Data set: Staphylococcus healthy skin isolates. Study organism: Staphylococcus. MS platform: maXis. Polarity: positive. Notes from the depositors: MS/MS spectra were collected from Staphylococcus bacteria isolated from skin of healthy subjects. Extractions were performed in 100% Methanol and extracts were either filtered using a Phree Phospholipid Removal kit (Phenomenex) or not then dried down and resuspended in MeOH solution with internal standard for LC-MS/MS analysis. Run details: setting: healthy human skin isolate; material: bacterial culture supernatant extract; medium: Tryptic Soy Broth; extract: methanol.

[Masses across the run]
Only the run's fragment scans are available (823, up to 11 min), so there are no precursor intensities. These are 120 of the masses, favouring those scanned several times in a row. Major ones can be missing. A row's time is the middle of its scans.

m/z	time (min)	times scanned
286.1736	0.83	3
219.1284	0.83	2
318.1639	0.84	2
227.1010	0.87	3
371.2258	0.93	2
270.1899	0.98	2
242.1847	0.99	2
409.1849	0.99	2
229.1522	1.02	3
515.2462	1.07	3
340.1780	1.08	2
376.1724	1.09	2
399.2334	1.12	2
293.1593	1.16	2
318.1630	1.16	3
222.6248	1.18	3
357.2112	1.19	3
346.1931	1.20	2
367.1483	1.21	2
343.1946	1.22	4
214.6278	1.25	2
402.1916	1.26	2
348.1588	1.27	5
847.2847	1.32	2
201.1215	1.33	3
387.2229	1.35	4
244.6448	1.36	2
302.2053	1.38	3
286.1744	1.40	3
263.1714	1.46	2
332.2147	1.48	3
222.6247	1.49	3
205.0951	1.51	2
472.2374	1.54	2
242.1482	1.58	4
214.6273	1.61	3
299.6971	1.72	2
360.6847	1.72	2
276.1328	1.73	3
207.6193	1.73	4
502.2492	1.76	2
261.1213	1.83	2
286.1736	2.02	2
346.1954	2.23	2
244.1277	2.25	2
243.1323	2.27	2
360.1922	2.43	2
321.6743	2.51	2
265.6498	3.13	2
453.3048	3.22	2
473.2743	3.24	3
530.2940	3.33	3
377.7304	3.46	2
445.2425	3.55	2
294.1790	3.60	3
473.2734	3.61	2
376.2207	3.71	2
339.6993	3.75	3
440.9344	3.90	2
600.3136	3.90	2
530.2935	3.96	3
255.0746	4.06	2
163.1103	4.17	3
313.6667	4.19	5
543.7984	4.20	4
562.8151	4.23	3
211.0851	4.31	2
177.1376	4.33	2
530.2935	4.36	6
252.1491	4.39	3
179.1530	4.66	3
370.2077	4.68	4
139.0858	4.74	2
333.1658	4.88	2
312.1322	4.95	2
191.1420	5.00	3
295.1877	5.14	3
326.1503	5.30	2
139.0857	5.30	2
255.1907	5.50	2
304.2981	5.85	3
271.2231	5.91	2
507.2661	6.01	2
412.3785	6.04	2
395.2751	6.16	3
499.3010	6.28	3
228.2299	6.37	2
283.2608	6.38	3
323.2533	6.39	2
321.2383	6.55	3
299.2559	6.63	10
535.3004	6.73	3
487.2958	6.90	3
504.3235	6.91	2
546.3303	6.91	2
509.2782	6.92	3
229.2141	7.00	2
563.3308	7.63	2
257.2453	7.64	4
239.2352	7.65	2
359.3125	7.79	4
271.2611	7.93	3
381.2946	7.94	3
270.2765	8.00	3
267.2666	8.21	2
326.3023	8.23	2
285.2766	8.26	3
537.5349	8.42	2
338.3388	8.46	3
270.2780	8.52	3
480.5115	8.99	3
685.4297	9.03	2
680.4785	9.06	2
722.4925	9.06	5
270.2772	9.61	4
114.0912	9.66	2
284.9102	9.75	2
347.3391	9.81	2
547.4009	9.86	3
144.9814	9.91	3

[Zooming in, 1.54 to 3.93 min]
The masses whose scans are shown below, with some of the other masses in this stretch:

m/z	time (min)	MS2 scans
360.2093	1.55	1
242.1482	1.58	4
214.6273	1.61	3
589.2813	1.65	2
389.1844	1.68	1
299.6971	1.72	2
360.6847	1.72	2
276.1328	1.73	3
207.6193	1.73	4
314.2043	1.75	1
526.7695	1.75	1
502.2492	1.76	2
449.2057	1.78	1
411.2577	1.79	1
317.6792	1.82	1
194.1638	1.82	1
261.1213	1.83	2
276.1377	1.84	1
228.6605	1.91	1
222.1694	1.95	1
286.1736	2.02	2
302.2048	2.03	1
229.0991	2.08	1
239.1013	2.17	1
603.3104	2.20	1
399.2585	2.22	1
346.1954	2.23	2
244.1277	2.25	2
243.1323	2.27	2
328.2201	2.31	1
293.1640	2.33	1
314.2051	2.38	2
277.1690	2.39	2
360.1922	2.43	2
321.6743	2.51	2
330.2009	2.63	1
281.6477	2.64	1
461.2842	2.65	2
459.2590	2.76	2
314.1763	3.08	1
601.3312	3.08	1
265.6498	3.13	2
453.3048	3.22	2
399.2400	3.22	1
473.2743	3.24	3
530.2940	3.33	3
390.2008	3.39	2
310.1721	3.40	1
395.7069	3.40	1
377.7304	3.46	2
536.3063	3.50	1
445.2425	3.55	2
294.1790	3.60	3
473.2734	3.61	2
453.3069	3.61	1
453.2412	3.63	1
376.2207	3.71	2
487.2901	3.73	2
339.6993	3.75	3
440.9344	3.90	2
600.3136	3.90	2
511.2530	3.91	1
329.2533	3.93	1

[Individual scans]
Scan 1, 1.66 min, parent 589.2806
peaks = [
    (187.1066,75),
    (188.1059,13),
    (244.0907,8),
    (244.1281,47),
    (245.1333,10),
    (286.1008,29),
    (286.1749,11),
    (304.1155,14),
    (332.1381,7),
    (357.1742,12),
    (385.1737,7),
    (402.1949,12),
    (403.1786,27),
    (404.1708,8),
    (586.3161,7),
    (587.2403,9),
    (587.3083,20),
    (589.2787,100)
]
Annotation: Ion C24H41N6O11+, likely [M+H]+ of C24H40N6O11; structure open. This scan alone may not settle the call. Confidence 0.81.
Peak formulas, by exact mass: 589.2787 precursor; 404.1708 C21H26NO7+; 332.1381 C8H22N5O9+; 244.1281 C10H18N3O4+; 188.1059 C12H14NO+; 187.1066 C8H15N2O3+

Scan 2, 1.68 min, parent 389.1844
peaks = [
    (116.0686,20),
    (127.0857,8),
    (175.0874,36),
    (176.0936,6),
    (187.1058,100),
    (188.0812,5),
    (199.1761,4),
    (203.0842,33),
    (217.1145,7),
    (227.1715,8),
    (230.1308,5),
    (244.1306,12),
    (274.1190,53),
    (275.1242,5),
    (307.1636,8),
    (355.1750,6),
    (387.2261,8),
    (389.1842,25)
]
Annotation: Ion C16H29N4O5S+, likely [M+H]+ of C16H28N4O5S; structure open. Confidence 0.77. Likely class: Polypeptides.
Ranked candidates for C16H28N4O5S [M+H]+: CSCCC(NC(=O)C(C)N)C(=O)NC(C)C(=O)N1CCCC1C(=O)O (in silico) 0.08; CSCCC(N)C(=O)NC(C)C(=O)NC(C)C(=O)N1CCCC1C(=O)O (in silico) 0.03; not listed 0.89
Peak formulas, by exact mass: 389.1842 precursor; 307.1636 C16H23N2O4+; 188.0812 C10H10N3O+; 187.1058 C8H15N2O3+; 175.0874 C10H11N2O+; 127.0857 C6H11N2O+

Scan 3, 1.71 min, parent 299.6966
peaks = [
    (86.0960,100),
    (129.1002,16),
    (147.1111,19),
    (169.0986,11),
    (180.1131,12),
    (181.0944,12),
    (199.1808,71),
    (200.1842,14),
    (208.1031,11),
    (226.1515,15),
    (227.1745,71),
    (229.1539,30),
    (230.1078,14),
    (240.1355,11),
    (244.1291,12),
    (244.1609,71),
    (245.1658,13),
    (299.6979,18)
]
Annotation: Low-mass fragments fit 86.0960 C5H12N+. Commonly read as 86.0960 (leucine or isoleucine immonium), though other structures fit.

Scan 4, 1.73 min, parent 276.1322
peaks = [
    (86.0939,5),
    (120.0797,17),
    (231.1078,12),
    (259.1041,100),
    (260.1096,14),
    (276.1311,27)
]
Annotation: Tentative composition C14H18N3O3+. This scan alone may not settle the call.

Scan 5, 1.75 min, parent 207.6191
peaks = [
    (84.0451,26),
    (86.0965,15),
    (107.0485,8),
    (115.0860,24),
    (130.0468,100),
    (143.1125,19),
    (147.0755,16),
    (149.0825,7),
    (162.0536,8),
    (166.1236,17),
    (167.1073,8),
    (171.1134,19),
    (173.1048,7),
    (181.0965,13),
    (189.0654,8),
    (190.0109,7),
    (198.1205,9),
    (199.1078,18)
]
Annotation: No annotation.

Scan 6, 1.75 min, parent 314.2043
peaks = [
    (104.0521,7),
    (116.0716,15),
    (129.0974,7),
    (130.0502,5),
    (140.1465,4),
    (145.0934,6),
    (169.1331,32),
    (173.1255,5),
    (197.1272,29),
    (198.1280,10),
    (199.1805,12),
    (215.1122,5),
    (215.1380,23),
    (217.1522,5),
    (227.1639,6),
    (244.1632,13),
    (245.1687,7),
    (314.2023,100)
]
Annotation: Low-mass fragments fit 116.0716 C5H10NO2+.

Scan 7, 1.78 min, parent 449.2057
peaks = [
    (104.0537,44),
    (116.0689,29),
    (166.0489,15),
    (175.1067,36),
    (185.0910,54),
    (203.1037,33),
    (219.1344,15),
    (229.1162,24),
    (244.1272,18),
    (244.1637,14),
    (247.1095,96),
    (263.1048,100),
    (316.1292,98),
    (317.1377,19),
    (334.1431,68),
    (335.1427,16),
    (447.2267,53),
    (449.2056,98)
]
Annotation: [M+H]+ of C18H32N4O7S; a weak lead is CSCCC(NC(=O)C(NC(=O)C(N)C(C)O)C(C)O)C(=O)N1CCCC1C(=O)O or something close to it. Confidence 0.51. Likely class: Carboxylic acids and derivatives.
Ranked candidates for C18H32N4O7S [M+H]+: CSCCC(NC(=O)C(NC(=O)C(N)C(C)O)C(C)O)C(=O)N1CCCC1C(=O)O 0.38; not listed 0.62
Peak formulas, by exact mass: 449.2056 precursor; 335.1427 C17H23N2O3S+; 263.1048 C10H19N2O4S+; 247.1095 C10H19N2O3S+; 244.1637 C11H22N3O3+; 244.1272 C10H18N3O4+; 219.1344 C9H19N2O4+; 203.1037 C8H15N2O4+; 185.0910 C8H13N2O3+; 175.1067 C7H15N2O3+; 166.0489 C8H8NO3+; 104.0537 C4H10NS+

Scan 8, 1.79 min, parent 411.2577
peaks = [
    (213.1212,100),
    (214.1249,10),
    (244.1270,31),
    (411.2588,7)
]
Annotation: Likely CC(C)C(N)C(=O)NC(C(=O)N1CCCC1C(=O)N1CCCC1C(=O)O)C(C)C or a close isomer (C20H34N4O5, [M+H]+). Confidence 0.74. Likely class: Polypeptides.
Peak formulas, by exact mass: 411.2588 precursor; 244.1270 C10H18N3O4+

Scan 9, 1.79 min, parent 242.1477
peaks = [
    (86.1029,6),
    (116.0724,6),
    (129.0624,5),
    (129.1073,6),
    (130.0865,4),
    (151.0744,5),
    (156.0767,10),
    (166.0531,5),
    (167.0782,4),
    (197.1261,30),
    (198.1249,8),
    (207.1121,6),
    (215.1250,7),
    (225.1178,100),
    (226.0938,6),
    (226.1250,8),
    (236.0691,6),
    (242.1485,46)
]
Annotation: Neutral losses: CH3NO to 197.1261. Low-mass fragments fit 116.0724 C5H10NO2+.

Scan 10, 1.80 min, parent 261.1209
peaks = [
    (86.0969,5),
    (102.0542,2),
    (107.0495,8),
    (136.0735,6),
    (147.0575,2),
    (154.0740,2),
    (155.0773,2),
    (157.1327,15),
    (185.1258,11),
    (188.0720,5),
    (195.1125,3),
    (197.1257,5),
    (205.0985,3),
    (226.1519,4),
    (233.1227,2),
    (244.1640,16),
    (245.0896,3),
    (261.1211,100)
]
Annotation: Composition C14H17N2O3+; not identified further. This scan alone may not settle the call.

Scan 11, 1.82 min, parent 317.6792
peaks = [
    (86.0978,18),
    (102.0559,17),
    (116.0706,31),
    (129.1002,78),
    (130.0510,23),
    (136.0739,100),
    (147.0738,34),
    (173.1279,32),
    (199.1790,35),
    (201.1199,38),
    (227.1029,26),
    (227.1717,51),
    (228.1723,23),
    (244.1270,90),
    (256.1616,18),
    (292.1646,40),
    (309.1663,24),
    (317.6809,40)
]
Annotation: Low-mass fragments fit 116.0706 C5H10NO2+, 102.0559 C4H8NO2+, 86.0978 C5H12N+. Commonly read as 86.0978 (leucine or isoleucine immonium), though other structures fit.

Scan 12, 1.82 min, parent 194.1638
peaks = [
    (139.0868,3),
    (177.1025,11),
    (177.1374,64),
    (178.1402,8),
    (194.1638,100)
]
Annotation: Neutral losses: NH3 to 177.1374. Formula candidates: C11H20N3+ 0.86. If right, neutral C11H19N3, [M+H]+.

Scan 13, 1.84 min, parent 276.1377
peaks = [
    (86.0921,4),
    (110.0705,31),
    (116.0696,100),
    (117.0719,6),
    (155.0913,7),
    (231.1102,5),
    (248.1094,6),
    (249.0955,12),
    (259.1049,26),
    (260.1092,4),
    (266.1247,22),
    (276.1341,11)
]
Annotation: Low-mass fragments fit 116.0696 C5H10NO2+. Formula candidates: C11H22N3O3S+ 0.09.

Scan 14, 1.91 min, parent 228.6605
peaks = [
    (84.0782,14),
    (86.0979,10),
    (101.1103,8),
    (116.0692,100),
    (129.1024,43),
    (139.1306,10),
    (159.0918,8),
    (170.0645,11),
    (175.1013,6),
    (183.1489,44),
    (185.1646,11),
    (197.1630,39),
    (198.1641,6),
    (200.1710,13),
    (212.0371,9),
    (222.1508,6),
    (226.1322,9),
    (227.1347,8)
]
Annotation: No confident match or formula.

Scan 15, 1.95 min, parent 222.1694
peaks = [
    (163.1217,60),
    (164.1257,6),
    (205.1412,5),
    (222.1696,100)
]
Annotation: Ion C11H20N5+, likely [M+H]+ of C11H19N5; structure open. Confidence 0.98. Likely class: Diazines.
Peak formulas, by exact mass: 222.1696 precursor; 163.1217 C10H15N2+ (CH5N3 lost)

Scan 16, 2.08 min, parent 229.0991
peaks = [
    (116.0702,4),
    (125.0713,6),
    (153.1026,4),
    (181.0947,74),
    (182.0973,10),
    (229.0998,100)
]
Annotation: [M+H]+ of C10H16N2O2S; a weak lead is cyclo(methionylpropyl), CSCCC1NC(=O)C2CCCN2C1=O or something close to it. Confidence 0.60. Likely class: Carboxylic acids and derivatives.
Peak formulas, by exact mass: 229.0998 precursor; 181.0947 C9H13N2O2+ (CH4S lost); 153.1026 C8H13N2O+ (C2H4OS lost); 125.0713 C6H9N2O+; 116.0702 C5H10NO2+

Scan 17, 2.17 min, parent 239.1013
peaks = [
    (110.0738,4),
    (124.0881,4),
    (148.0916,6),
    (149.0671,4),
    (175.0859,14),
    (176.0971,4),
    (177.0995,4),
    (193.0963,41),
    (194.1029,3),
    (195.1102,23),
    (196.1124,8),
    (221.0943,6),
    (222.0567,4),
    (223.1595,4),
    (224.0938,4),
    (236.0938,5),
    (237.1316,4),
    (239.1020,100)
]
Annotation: Tentative composition C11H15N2O4+. Confidence 0.60.
Peak formulas, by exact mass: 239.1020 precursor; 221.0943 C11H13N2O3+ (H2O lost); 193.0963 C10H13N2O2+ (CH2O2 lost); 175.0859 C10H11N2O+ (CH2O2 + H2O lost)

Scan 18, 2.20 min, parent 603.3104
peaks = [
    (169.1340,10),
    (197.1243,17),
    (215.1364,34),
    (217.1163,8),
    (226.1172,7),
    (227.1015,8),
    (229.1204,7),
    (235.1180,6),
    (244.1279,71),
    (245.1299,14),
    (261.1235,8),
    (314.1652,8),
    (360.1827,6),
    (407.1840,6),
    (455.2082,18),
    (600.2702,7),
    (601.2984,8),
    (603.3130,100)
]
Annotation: Likely CC(C)C(N)C(=O)N1CCCC1C(=O)NC(Cc1ccc(O)cc1)C(=O)N1CCCC1C(=O)NC(CCC(N)=O)C(=O)O or a close isomer (C29H42N6O8, [M+H]+). Confidence 0.72. Likely class: Polypeptides. This scan alone may not settle the call.
Peak formulas, by exact mass: 603.3130 precursor; 261.1235 C14H17N2O3+; 244.1279 C10H18N3O4+; 226.1172 C10H16N3O3+; 197.1243 C5H17N4O4+; 169.1340 C9H17N2O+

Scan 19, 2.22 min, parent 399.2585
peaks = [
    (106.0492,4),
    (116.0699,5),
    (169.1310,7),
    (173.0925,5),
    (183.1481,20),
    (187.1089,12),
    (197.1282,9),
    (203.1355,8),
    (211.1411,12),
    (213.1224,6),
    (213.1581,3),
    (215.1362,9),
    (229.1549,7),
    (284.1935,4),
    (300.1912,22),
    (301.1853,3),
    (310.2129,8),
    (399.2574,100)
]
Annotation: Ion C19H35N4O5+, likely [M+H]+ of C19H34N4O5; structure open. Confidence 0.90.
Peak formulas, by exact mass: 399.2574 precursor; 310.2129 C16H28N3O3+ (C3H7NO2 lost); 301.1853 C13H25N4O4+ (C6H10O lost); 300.1912 C14H26N3O4+ (C5H9NO lost); 284.1935 C14H26N3O3+; 229.1549 C11H21N2O3+; 215.1362 C10H19N2O3+; 213.1581 C11H21N2O2+; 213.1224 C10H17N2O3+; 211.1411 C6H19N4O4+; 197.1282 C10H17N2O2+; 187.1089 C8H15N2O3+; 183.1481 C10H19N2O+; 173.0925 C7H13N2O3+; 116.0699 C5H10NO2+; 106.0492 C3H8NO3+

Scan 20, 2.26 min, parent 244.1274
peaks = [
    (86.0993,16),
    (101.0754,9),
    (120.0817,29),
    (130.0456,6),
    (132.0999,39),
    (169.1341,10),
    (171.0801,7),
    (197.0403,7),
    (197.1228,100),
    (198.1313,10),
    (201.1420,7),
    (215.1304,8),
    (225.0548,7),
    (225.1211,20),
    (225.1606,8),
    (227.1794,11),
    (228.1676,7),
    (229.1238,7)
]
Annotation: Tentative composition C10H18N3O4+. This scan alone may not settle the call.

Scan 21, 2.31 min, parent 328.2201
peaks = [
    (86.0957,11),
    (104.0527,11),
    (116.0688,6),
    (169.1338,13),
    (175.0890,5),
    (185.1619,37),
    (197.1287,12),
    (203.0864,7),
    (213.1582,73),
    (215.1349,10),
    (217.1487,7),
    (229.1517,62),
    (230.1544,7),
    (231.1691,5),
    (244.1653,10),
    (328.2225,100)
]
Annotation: Ion C16H30N3O4+, likely [M+H]+ of C16H29N3O4; structure open. Confidence 0.98.
Ranked candidates for C16H29N3O4 [M+H]+: Val-Leu-Pro, CC(C)CC(NC(=O)C(N)C(C)C)C(=O)N1CCCC1C(=O)O 0.06; Diprotin B, CC(C)CC(NC(=O)C1CCCN1C(=O)C(N)C(C)C)C(=O)O 0.05; Ile-Val-Pro, CCC(C)C(N)C(=O)NC(C(=O)N1CCCC1C(=O)O)C(C)C 0.03; not listed 0.86
Peak formulas, by exact mass: 328.2225 precursor; 244.1653 C11H22N3O3+ (C5H8O lost); 231.1691 C11H23N2O3+ (C5H7NO lost); 229.1517 C11H21N2O3+ (C5H9NO lost); 213.1582 C11H21N2O2+; 197.1287 C10H17N2O2+; 169.1338 C9H17N2O+; 116.0688 C5H10NO2+; 86.0957 C5H12N+

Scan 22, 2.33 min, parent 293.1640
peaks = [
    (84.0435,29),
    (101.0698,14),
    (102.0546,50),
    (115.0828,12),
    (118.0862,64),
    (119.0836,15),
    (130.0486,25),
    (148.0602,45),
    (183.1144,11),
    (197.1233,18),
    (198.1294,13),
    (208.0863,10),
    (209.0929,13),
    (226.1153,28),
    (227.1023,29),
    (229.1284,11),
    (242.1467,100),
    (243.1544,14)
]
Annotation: Low-mass fragments fit 118.0862 C5H12NO2+, 102.0546 C4H8NO2+, 101.0698 C4H9N2O+.

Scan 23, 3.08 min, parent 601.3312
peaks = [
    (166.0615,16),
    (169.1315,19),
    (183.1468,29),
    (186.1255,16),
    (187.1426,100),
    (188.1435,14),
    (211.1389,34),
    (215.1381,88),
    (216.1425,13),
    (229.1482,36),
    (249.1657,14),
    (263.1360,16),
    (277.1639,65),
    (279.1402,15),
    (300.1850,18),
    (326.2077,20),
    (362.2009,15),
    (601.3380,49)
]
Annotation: Ion C30H45N6O7+, likely [M+H]+ of C30H44N6O7; structure open. This scan alone may not settle the call. Confidence 0.80.
Peak formulas, by exact mass: 601.3380 precursor; 215.1381 C10H19N2O3+; 211.1389 C6H19N4O4+; 187.1426 C9H19N2O2+; 166.0615 C7H8N3O2+

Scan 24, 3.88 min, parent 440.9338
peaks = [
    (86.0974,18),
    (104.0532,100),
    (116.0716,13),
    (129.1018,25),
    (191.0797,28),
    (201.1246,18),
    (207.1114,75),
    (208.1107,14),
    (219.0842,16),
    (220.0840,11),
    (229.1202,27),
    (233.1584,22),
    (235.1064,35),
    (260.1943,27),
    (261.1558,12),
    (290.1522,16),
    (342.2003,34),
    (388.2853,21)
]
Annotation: Low-mass fragments fit 116.0716 C5H10NO2+, 86.0974 C5H12N+. Commonly read as 86.0974 (leucine or isoleucine immonium), though other structures fit.

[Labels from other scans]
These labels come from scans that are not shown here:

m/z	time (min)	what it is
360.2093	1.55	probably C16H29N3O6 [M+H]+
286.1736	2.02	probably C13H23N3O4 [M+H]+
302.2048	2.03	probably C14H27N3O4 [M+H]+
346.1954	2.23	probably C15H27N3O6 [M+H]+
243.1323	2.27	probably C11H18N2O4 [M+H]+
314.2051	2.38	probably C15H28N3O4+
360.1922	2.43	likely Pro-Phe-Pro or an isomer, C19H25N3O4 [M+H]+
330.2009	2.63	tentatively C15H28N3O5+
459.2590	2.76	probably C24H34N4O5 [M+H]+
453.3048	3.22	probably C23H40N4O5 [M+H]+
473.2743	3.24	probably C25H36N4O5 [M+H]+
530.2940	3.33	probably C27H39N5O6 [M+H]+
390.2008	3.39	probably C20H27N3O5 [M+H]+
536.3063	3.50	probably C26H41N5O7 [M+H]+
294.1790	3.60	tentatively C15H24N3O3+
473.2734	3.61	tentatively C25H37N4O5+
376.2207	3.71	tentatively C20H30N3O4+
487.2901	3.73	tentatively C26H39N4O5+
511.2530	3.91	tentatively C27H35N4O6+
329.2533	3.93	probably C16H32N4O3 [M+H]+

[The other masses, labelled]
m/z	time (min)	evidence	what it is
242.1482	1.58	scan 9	unlabelled
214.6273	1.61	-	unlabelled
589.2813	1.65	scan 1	probably C24H40N6O11 [M+H]+
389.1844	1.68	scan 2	probably C16H28N4O5S [M+H]+
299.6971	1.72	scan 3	unlabelled
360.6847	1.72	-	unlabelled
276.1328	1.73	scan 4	tentatively C14H18N3O3+
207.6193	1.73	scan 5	unlabelled
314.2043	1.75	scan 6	unlabelled
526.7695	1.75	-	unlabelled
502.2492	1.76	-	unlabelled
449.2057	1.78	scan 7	tentatively CSCCC(NC(=O)C(NC(=O)C(N)C(C)O)C(C)O)C(=O)N1CCCC1C(=O)O or an isomer, C18H32N4O7S [M+H]+
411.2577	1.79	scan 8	likely CC(C)C(N)C(=O)NC(C(=O)N1CCCC1C(=O)N1CCCC1C(=O)O)C(C)C or an isomer, C20H34N4O5 [M+H]+
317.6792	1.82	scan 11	unlabelled
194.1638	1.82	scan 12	unlabelled
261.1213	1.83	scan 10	probably C14H17N2O3+
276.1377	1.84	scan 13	unlabelled
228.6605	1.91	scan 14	unlabelled
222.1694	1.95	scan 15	probably C11H19N5 [M+H]+
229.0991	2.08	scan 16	tentatively cyclo(methionylpropyl) or an isomer, C10H16N2O2S [M+H]+
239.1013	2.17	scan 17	tentatively C11H15N2O4+
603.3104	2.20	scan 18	likely CC(C)C(N)C(=O)N1CCCC1C(=O)NC(Cc1ccc(O)cc1)C(=O)N1CCCC1C(=O)NC(CCC(N)=O)C(=O)O or an isomer, C29H42N6O8 [M+H]+
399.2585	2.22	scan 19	probably C19H34N4O5 [M+H]+
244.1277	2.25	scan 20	tentatively C10H18N3O4+
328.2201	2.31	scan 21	probably C16H29N3O4 [M+H]+
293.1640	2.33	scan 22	unlabelled
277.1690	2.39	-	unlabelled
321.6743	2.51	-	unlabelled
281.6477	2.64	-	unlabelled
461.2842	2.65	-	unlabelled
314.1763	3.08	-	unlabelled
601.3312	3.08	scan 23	probably C30H44N6O7 [M+H]+
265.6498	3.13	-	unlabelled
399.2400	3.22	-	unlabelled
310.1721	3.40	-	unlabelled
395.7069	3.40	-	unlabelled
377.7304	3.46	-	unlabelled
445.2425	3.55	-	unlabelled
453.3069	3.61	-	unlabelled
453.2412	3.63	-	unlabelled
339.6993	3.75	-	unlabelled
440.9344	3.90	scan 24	unlabelled
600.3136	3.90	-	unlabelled